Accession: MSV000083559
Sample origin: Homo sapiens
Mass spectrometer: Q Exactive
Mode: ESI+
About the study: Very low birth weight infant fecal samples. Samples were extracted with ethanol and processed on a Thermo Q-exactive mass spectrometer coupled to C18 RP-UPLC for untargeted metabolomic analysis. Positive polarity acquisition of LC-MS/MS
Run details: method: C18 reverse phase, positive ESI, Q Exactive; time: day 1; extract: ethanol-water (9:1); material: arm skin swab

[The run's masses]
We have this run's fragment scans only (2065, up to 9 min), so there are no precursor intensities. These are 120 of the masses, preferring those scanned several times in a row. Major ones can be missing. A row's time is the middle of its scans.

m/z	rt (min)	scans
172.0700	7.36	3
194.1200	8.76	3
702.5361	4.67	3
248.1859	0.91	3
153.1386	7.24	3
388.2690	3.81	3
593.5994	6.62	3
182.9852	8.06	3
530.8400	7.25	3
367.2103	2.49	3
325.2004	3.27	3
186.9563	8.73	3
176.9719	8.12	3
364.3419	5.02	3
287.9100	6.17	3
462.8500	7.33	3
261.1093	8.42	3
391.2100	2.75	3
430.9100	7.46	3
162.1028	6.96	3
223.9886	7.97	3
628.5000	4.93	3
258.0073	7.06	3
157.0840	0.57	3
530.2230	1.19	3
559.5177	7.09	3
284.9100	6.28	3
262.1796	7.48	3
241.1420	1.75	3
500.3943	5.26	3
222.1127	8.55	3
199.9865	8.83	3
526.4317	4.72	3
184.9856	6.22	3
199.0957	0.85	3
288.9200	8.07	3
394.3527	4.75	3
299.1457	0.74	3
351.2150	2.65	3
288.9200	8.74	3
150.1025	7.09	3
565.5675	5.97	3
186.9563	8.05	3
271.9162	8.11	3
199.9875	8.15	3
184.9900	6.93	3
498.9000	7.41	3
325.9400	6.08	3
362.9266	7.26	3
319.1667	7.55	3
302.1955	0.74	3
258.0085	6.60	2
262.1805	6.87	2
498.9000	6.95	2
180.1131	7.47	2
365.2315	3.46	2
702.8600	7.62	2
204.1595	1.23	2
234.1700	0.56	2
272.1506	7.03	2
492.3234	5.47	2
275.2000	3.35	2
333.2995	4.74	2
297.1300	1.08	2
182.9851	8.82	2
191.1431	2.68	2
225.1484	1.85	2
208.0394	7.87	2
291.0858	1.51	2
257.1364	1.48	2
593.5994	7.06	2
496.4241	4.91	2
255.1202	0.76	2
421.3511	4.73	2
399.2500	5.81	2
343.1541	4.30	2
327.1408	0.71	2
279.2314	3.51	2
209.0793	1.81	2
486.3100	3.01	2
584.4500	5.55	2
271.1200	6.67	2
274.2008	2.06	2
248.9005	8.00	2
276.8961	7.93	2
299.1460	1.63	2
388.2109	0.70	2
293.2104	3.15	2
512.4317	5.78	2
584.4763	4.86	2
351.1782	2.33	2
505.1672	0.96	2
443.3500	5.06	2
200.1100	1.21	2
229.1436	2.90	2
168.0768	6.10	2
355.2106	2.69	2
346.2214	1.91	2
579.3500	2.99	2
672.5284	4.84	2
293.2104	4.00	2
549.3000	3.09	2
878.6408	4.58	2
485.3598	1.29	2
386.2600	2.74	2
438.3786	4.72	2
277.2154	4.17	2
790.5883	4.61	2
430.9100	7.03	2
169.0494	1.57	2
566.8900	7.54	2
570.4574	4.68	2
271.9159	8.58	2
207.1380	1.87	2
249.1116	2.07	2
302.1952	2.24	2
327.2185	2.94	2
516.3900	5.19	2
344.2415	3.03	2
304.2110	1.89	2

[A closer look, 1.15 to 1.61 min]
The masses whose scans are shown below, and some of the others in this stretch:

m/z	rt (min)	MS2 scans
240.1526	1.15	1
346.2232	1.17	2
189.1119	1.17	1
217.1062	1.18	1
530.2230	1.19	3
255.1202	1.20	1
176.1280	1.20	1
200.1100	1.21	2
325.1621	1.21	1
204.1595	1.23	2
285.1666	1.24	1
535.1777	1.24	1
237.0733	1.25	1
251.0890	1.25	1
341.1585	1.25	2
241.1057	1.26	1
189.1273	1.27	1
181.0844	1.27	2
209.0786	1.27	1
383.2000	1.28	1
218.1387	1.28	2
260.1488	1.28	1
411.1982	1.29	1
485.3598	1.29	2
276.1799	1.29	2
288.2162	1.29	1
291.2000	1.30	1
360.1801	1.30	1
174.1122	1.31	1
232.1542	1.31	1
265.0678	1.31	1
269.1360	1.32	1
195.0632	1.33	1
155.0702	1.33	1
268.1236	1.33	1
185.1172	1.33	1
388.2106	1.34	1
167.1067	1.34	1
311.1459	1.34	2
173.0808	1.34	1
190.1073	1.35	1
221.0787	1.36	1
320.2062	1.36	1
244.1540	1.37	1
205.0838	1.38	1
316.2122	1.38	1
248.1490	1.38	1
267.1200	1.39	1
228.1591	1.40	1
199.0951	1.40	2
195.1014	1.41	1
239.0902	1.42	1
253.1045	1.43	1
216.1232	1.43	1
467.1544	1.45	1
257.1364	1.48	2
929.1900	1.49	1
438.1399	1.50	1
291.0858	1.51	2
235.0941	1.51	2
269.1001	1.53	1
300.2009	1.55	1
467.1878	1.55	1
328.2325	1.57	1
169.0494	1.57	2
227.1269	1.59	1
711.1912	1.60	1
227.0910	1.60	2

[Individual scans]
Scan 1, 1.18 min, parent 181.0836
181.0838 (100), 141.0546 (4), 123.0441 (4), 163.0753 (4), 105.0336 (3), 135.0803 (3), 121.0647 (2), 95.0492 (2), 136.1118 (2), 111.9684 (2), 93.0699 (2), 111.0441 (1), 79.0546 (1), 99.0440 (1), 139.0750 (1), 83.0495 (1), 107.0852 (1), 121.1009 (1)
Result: Ion formula probably C8H14NaO3+.

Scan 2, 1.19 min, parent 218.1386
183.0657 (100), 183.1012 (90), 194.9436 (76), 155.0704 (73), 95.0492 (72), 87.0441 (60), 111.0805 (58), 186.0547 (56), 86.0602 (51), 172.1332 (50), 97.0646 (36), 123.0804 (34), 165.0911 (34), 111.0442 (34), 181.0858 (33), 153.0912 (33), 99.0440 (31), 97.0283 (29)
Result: Composition C10H20NO4+; not identified further. (p = 1.00). Class: Carboxylic acids and derivatives.
Peak assignments: 86.0602 C4H8NO+ | 87.0441 C4H7O2+ | 95.0492 C6H7O+ | 97.0283 C5H5O2+ | 97.0646 C6H9O+ | 99.0440 C5H7O2+ | 111.0442 C6H7O2+ | 111.0805 C7H11O+ | 153.0912 C9H13O2+ | 155.0704 C8H11O3+ | 165.0911 C10H13O2+ (2 H2O + NH3 lost) | 172.1332 C9H18NO2+ (CH2O2 lost) | 183.1012 C10H15O3+ (H2O + NH3 lost)

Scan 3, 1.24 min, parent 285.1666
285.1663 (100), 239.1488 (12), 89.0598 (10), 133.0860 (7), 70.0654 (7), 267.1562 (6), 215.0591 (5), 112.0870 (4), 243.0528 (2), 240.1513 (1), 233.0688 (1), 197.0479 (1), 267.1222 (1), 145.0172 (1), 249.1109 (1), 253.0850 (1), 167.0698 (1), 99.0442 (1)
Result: Precursor loses H2O to 267.1562. Low-mass fragments fit 89.0598 C4H9O2+, 70.0654 C4H8N+. Possible markers: 89.0598 (polyethylene glycol unit), 70.0654 (proline immonium). Formula: undetermined. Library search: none.

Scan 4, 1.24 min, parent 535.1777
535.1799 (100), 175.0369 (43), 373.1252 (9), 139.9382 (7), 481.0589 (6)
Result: Ion formula probably C24H32NaO12+. (p = 0.56).
Peak assignments: 175.0369 C8H8NaO3+ | 373.1252 C18H22NaO7+ | 535.1799 C24H32NaO12+ (precursor)

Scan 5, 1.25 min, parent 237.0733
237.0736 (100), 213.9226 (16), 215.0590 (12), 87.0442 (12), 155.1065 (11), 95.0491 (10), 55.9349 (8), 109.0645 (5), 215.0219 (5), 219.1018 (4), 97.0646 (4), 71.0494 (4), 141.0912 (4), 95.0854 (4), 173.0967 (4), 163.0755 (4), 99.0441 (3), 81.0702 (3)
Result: Likely formula C10H14O5 ([M+Na]+, ion C10H14NaO5+).

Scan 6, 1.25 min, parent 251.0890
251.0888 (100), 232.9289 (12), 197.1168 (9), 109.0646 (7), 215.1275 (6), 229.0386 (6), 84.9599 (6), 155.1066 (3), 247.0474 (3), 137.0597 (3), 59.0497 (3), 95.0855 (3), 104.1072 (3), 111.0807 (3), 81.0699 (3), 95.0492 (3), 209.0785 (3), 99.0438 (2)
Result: Likely formula C11H16O5 ([M+Na]+, ion C11H16NaO5+).

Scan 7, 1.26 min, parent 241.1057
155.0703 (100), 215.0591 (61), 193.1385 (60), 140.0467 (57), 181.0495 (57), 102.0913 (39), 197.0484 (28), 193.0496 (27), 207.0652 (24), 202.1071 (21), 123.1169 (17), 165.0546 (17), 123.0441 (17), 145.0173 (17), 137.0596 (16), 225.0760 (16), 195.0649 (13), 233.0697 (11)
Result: Precursor loses C2H6O to 195.0649. Low-mass fragments fit 123.1169 C9H15+. Formula: undetermined. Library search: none.

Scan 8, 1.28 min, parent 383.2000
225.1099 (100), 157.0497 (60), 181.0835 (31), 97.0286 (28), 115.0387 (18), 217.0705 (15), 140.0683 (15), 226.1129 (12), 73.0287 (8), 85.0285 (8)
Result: Low-mass fragments fit 115.0387 C5H7O3+, 85.0285 C4H5O2+, 73.0287 C3H5O2+. Formula: undetermined. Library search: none.

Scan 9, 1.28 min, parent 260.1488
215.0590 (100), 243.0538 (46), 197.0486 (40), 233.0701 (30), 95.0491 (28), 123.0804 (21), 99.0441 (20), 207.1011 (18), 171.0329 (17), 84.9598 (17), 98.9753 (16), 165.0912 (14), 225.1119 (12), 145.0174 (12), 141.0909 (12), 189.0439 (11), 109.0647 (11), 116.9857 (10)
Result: Ion formula probably C12H22NO5+. A better scan would help confirm this. Some main peaks are unassigned, so the spectrum may be mixed.

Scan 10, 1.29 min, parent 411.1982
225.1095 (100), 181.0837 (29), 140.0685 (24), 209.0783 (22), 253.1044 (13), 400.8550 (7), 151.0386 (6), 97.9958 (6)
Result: Likely formula C19H32O8 ([M+Na]+, ion C19H32NaO8+). (p = 0.93).
Peak assignments: 151.0386 C8H7O3+ | 181.0837 C8H14NaO3+ | 209.0783 C9H14NaO4+ | 225.1095 C10H18NaO4+ | 253.1044 C11H18NaO5+

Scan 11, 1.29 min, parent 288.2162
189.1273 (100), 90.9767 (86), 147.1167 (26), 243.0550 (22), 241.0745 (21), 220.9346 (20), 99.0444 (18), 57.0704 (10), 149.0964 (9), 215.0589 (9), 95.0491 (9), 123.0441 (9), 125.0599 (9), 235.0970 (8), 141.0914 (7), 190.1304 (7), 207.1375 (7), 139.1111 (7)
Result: Ion formula probably C15H30NO4+. A better scan would help confirm this. (p = 0.68).
Peak assignments: 57.0704 C4H9+ | 95.0491 C6H7O+ | 99.0444 C5H7O2+ | 123.0441 C7H7O2+ | 125.0599 C7H9O2+ | 139.1111 C9H15O+ | 141.0914 C8H13O2+ | 147.1167 C11H15+ | 149.0964 C10H13O+ | 189.1273 C13H17O+ | 207.1375 C13H19O2+

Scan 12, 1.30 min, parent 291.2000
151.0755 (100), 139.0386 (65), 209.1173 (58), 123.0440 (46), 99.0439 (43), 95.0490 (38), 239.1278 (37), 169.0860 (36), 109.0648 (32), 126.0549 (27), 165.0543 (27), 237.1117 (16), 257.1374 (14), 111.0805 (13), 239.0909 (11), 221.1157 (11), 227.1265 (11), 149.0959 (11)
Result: Formula: undetermined. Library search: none.

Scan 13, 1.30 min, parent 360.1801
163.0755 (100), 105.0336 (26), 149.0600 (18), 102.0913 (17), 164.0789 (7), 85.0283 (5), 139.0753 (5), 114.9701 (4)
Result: Tentatively Di(propylene glycol) dibenzoate, CC(COCC(C)OC(=O)c1ccccc1)OC(=O)c1ccccc1 (C20H22O5, [M+NH4]+). (p = 0.60). Class: Benzene and substituted derivatives.
Chance of each structure for C20H22O5 [M+NH4]+: 60% Di(propylene glycol) dibenzoate, CC(COCC(C)OC(=O)c1ccccc1)OC(=O)c1ccccc1 | 14% 2-(2-benzoyloxypropoxy)propyl benzoate, CC(COC(=O)c1ccccc1)OCC(C)OC(=O)c1ccccc1 | 6% 2-(1-benzoyloxypropan-2-yloxy)propyl benzoate, CC(COC(=O)c1ccccc1)OC(C)COC(=O)c1ccccc1 | 4% 3-(3-benzoyloxypropoxy)propyl benzoate, O=C(OCCCOCCCOC(=O)c1ccccc1)c1ccccc1 | 16% none of these
Peak assignments: 85.0283 C4H5O2+ | 105.0336 C7H5O+ | 139.0753 C8H11O2+ | 149.0600 C9H9O2+ | 163.0755 C10H11O2+

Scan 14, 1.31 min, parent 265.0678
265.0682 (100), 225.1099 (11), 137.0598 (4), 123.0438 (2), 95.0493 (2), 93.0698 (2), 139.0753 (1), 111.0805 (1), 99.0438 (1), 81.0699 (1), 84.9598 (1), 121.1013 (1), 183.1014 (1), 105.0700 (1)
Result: Likely formula C11H14O6 ([M+Na]+, ion C11H14NaO6+). (p = 0.93). Class: Organooxygen compounds. This ion alone may not settle the call.
Peak assignments: 81.0699 C6H9+ | 93.0698 C7H9+ | 95.0493 C6H7O+ | 99.0438 C5H7O2+ | 105.0700 C8H9+ | 111.0805 C7H11O+ | 123.0438 C7H7O2+ | 137.0598 C8H9O2+ | 139.0753 C8H11O2+ | 265.0682 C11H14NaO6+ (precursor)

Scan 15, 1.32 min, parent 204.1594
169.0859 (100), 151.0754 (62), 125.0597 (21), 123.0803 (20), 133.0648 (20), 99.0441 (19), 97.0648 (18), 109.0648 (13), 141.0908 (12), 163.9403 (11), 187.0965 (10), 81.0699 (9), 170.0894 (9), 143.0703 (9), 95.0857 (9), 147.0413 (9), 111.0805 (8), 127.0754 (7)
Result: Ion formula probably C10H22NO3+. Some main peaks are unassigned, so the spectrum may be mixed.

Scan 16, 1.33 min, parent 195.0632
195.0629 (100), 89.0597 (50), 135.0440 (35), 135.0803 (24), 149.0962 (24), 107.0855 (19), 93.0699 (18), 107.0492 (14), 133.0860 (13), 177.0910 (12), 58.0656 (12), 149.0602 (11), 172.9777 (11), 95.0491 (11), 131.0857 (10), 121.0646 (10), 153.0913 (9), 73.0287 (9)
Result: Ion formula probably C8H12NaO4+. A better scan would help confirm this. (p = 0.77).
Peak assignments: 73.0287 C3H5O2+ | 89.0597 C4H9O2+ | 93.0699 C7H9+ | 95.0491 C6H7O+ | 107.0492 C7H7O+ | 121.0646 C8H9O+ | 135.0440 C8H7O2+ | 195.0629 C8H12NaO4+ (precursor)

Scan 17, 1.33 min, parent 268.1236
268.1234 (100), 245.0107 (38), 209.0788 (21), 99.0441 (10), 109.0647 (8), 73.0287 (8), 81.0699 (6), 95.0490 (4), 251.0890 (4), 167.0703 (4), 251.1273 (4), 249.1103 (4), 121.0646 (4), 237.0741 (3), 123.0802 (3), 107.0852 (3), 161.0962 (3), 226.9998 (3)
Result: Formula: undetermined. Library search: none.

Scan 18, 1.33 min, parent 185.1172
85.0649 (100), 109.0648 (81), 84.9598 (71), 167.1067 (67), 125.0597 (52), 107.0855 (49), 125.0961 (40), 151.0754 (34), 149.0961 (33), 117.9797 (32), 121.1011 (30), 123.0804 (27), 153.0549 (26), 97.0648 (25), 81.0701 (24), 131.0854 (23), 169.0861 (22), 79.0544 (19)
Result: Likely formula C10H16O3 ([M+H]+, ion C10H17O3+). (p = 0.83).
Peak assignments: 79.0544 C6H7+ | 81.0701 C6H9+ | 85.0649 C5H9O+ | 97.0648 C6H9O+ (C4H8O2 lost) | 107.0855 C8H11+ (C2H6O3 lost) | 109.0648 C7H9O+ (C3H8O2 lost) | 125.0597 C7H9O2+ (C3H8O lost) | 131.0854 C10H11+ (3 H2O lost) | 149.0961 C10H13O+ (2 H2O lost) | 151.0754 C9H11O2+ | 167.1067 C10H15O2+ (H2O lost) | 169.0861 C9H13O3+ (CH4 lost)

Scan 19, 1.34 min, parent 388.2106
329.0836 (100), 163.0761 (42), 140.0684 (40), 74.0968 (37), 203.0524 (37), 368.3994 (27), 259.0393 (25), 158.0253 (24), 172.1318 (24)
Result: Ion formula probably C22H30NO5+. A better scan would help confirm this.

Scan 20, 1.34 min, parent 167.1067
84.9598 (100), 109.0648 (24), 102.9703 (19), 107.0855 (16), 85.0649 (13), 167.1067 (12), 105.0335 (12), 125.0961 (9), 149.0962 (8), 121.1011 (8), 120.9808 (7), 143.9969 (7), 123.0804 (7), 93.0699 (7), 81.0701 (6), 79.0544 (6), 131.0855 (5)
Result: Elutes with scan 18, and the two masses fit one molecule, C10H16O3, as [M+H]+ there and [M+H-H2O]+ here. That would make the ion C10H15O2+.

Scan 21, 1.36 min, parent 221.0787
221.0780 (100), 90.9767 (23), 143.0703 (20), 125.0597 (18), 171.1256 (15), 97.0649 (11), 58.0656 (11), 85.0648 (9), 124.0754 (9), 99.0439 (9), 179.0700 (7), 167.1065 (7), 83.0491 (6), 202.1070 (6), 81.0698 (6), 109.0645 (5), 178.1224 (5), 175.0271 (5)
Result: Likely formula C10H14O4 ([M+Na]+, ion C10H14NaO4+). A better scan would help confirm this. (p = 0.70).
Chance of each structure for C10H14O4 [M+Na]+: 14% Guaifenesin, COc1ccccc1OCC(O)CO | 86% none of these
Peak assignments: 81.0698 C6H9+ | 83.0491 C5H7O+ | 85.0648 C5H9O+ | 97.0649 C6H9O+ | 99.0439 C5H7O2+ | 109.0645 C7H9O+ | 125.0597 C7H9O2+ (C3H5NaO2 lost) | 143.0703 C7H11O3+ (C3H3NaO lost) | 179.0700 C10H11O3+ | 221.0780 C10H14NaO4+ (precursor)

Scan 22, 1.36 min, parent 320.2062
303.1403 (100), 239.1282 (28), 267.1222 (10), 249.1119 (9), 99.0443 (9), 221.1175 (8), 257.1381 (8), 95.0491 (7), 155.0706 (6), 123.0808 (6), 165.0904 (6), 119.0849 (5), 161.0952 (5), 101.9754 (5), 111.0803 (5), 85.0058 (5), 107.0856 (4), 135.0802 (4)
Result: Ion formula probably C15H30NO6+. A better scan would help confirm this. Some main peaks are unassigned, so the spectrum may be mixed.

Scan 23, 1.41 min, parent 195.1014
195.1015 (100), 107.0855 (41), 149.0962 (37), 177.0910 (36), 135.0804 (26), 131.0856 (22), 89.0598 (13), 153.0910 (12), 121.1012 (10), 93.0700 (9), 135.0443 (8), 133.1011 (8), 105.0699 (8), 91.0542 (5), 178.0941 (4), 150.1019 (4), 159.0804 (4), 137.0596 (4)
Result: Composition C11H15O3+; not identified further. (p = 1.00).
Peak assignments: 91.0542 C7H7+ | 93.0700 C7H9+ | 105.0699 C8H9+ (C3H6O3 lost) | 107.0855 C8H11+ (C3H4O3 lost) | 131.0856 C10H11+ (CH2O2 + H2O lost) | 133.1011 C10H13+ (CH2O3 lost) | 135.0443 C8H7O2+ (C3H8O lost) | 135.0804 C9H11O+ (C2H4O2 lost) | 137.0596 C8H9O2+ (C3H6O lost) | 149.0962 C10H13O+ (CH2O2 lost) | 153.0910 C9H13O2+ (C2H2O lost) | 159.0804 C11H11O+ (2 H2O lost) | 177.0910 C11H13O2+ (H2O lost) | 195.1015 C11H15O3+ (precursor)

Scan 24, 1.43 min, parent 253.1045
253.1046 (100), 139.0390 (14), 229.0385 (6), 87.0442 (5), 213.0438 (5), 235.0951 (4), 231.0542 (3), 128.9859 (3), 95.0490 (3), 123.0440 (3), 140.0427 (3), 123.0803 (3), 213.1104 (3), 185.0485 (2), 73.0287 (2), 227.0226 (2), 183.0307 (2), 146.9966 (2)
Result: Likely formula C11H18O5 ([M+Na]+, ion C11H18NaO5+). (p = 0.94).
Peak assignments: 73.0287 C3H5O2+ | 87.0442 C4H7O2+ | 95.0490 C6H7O+ | 123.0440 C7H7O2+ | 139.0390 C7H7O3+ | 235.0951 C11H16NaO4+ (H2O lost) | 253.1046 C11H18NaO5+ (precursor)

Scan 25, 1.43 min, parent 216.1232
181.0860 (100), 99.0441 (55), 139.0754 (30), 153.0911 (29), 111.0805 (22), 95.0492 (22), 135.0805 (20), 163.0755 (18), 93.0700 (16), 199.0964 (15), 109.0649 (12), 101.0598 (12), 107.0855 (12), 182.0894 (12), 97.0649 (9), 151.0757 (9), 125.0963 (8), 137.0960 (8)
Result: Comes out with scan 21, and together they fit one molecule, C10H14O4, as [M+Na]+ there and [M+NH4]+ here. That would make the ion C10H18NO4+.
Peak assignments: 93.0700 C7H9+ | 95.0492 C6H7O+ | 97.0649 C6H9O+ | 99.0441 C5H7O2+ | 101.0598 C5H9O2+ | 107.0855 C8H11+ | 109.0649 C7H9O+ | 111.0805 C7H11O+ | 135.0805 C9H11O+ | 137.0960 C9H13O+ (CH5NO3 lost) | 139.0754 C8H11O2+ (C2H7NO2 lost) | 151.0757 C9H11O2+ | 153.0911 C9H13O2+ (CH5NO2 lost) | 163.0755 C10H11O2+ (2 H2O + NH3 lost) | 181.0860 C10H13O3+ (H2O + NH3 lost) | 199.0964 C10H15O4+ (NH3 lost)

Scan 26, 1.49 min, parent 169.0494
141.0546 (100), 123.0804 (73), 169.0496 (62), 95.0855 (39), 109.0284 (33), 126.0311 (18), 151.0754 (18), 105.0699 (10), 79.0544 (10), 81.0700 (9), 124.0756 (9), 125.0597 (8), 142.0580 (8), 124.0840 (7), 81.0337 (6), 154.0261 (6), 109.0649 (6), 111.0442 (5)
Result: Likely formula C8H8O4 ([M+H]+, ion C8H9O4+). (p = 0.96).
Chance of each structure for C8H8O4 [M+H]+: 18% 2,6-Dimethoxyquinone, COC1=CC(=O)C=C(OC)C1=O | 14% 2,5-Dimethoxy-1,4-benzoquinone, COC1=CC(=O)C(OC)=CC1=O | 5% 4,5-dimethoxycyclohexa-3,5-diene-1,2-dione, COC1=CC(=O)C(=O)C=C1OC | 4% 3,5-dimethoxycyclohexa-3,5-diene-1,2-dione, COC1=CC(=O)C(=O)C(OC)=C1 | 59% none of these
Peak assignments: 79.0544 C6H7+ (C2H2O4 lost) | 81.0337 C5H5O+ (C3H4O3 lost) | 81.0700 C6H9+ (C2O4 lost) | 109.0284 C6H5O2+ (C2H4O2 lost) | 111.0442 C6H7O2+ (C2H2O2 lost) | 125.0597 C7H9O2+ (CO2 lost) | 126.0311 C6H6O3+• | 141.0546 C7H9O3+ (CO lost) | 169.0496 C8H9O4+ (precursor)

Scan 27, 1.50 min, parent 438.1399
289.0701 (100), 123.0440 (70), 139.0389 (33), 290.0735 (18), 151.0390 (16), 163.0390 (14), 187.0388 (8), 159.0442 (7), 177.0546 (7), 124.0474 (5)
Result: Likely formula C20H20O10 ([M+NH4]+, ion C20H24NO10+). (p = 0.99). Class: Flavonoids.
Peak assignments: 123.0440 C7H7O2+ | 139.0389 C7H7O3+ | 151.0390 C8H7O3+ | 159.0442 C10H7O2+ | 163.0390 C9H7O3+ | 177.0546 C10H9O3+ | 187.0388 C11H7O3+ | 289.0701 C15H13O6+

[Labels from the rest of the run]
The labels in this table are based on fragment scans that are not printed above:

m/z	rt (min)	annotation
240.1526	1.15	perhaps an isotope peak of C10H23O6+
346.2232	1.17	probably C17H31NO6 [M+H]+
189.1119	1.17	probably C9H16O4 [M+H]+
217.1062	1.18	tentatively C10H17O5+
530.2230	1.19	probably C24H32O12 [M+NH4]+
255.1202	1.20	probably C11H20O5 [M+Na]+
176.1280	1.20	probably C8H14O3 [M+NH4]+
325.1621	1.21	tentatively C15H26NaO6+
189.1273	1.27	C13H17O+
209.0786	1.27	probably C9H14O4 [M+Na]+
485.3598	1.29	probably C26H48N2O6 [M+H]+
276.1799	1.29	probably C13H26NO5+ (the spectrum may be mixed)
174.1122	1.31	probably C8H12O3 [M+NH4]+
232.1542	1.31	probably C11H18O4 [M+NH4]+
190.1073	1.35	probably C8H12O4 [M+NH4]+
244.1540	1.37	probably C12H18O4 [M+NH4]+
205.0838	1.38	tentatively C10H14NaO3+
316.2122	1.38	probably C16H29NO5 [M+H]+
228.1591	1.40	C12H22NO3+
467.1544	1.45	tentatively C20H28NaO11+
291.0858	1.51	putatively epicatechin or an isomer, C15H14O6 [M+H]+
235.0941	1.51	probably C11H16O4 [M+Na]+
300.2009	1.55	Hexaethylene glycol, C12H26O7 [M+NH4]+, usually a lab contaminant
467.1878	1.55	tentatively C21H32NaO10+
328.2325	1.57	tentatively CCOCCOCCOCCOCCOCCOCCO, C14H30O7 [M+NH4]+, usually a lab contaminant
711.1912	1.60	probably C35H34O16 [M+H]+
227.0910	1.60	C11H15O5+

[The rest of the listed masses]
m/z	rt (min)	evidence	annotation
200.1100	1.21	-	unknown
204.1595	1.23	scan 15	tentatively C10H22NO3+ (the spectrum may be mixed)
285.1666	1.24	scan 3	unknown
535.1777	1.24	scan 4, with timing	probably [M+Na]+ of the molecule that gives 530.2230 (C24H32O12)
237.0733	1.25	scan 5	probably C10H14O5 [M+Na]+
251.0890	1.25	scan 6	probably C11H16O5 [M+Na]+
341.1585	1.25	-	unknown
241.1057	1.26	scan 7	unknown
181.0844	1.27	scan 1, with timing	probably [M+Na]+ of the molecule that gives 176.1280 (C8H14O3)
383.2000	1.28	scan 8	unknown
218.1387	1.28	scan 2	C10H20NO4+
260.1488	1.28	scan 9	tentatively C12H22NO5+ (the spectrum may be mixed)
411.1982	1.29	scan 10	probably C19H32O8 [M+Na]+
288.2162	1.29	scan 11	tentatively C15H30NO4+
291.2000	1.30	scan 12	unknown
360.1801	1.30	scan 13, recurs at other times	tentatively Di(propylene glycol) dibenzoate, C20H22O5 [M+NH4]+, usually a lab contaminant (perhaps background, or a peak's tail)
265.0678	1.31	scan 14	probably C11H14O6 [M+Na]+
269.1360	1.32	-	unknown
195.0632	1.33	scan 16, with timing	probably [M+Na]+ of the molecule that gives 190.1073 (C8H12O4)
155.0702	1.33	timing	probably [M+H-H2O]+ of the molecule that gives 190.1073 (C8H12O4)
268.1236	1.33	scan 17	unknown
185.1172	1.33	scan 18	probably C10H16O3 [M+H]+
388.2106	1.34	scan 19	tentatively C22H30NO5+
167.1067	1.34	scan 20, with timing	probably [M+H-H2O]+ of the molecule that gives 185.1172 (C10H16O3)
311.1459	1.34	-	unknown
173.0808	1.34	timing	probably [M+H]+ of the molecule that gives 190.1073 (C8H12O4)
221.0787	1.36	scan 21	probably C10H14O4 [M+Na]+
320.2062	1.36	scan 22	tentatively C15H30NO6+ (the spectrum may be mixed)
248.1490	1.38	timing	probably [M+NH4]+ of the molecule that gives 253.1045 (C11H18O5)
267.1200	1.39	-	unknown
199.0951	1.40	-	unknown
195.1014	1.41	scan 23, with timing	probably [M+H-2H2O]+ of the molecule that gives 253.1045 (C11H18O5)
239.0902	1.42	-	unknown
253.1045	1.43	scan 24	probably C11H18O5 [M+Na]+
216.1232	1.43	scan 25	C10H18NO4+
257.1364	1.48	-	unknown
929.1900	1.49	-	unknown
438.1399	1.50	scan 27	probably C20H20O10 [M+NH4]+
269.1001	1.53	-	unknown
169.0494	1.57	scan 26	probably C8H8O4 [M+H]+
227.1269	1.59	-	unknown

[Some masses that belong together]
- At 1.19 min, 2 masses probably come from one molecule, C24H32O12: 530.2230 [M+NH4]+ and 535.1777 [M+Na]+.
- At 1.20 min, 2 masses probably come from one molecule, C8H14O3: 176.1280 [M+NH4]+ and 181.0844 [M+Na]+.
- At 1.33 min, 2 masses probably come from one molecule, C10H16O3: 185.1172 [M+H]+ and 167.1067 [M+H-H2O]+.
- At 1.35 min, 4 masses probably come from one molecule, C8H12O4: 190.1073 [M+NH4]+, 173.0808 [M+H]+, 195.0632 [M+Na]+ and 155.0702 [M+H-H2O]+.
- At 1.43 min, 3 masses probably come from one molecule, C11H18O5: 253.1045 [M+Na]+, 248.1490 [M+NH4]+ and 195.1014 [M+H-2H2O]+.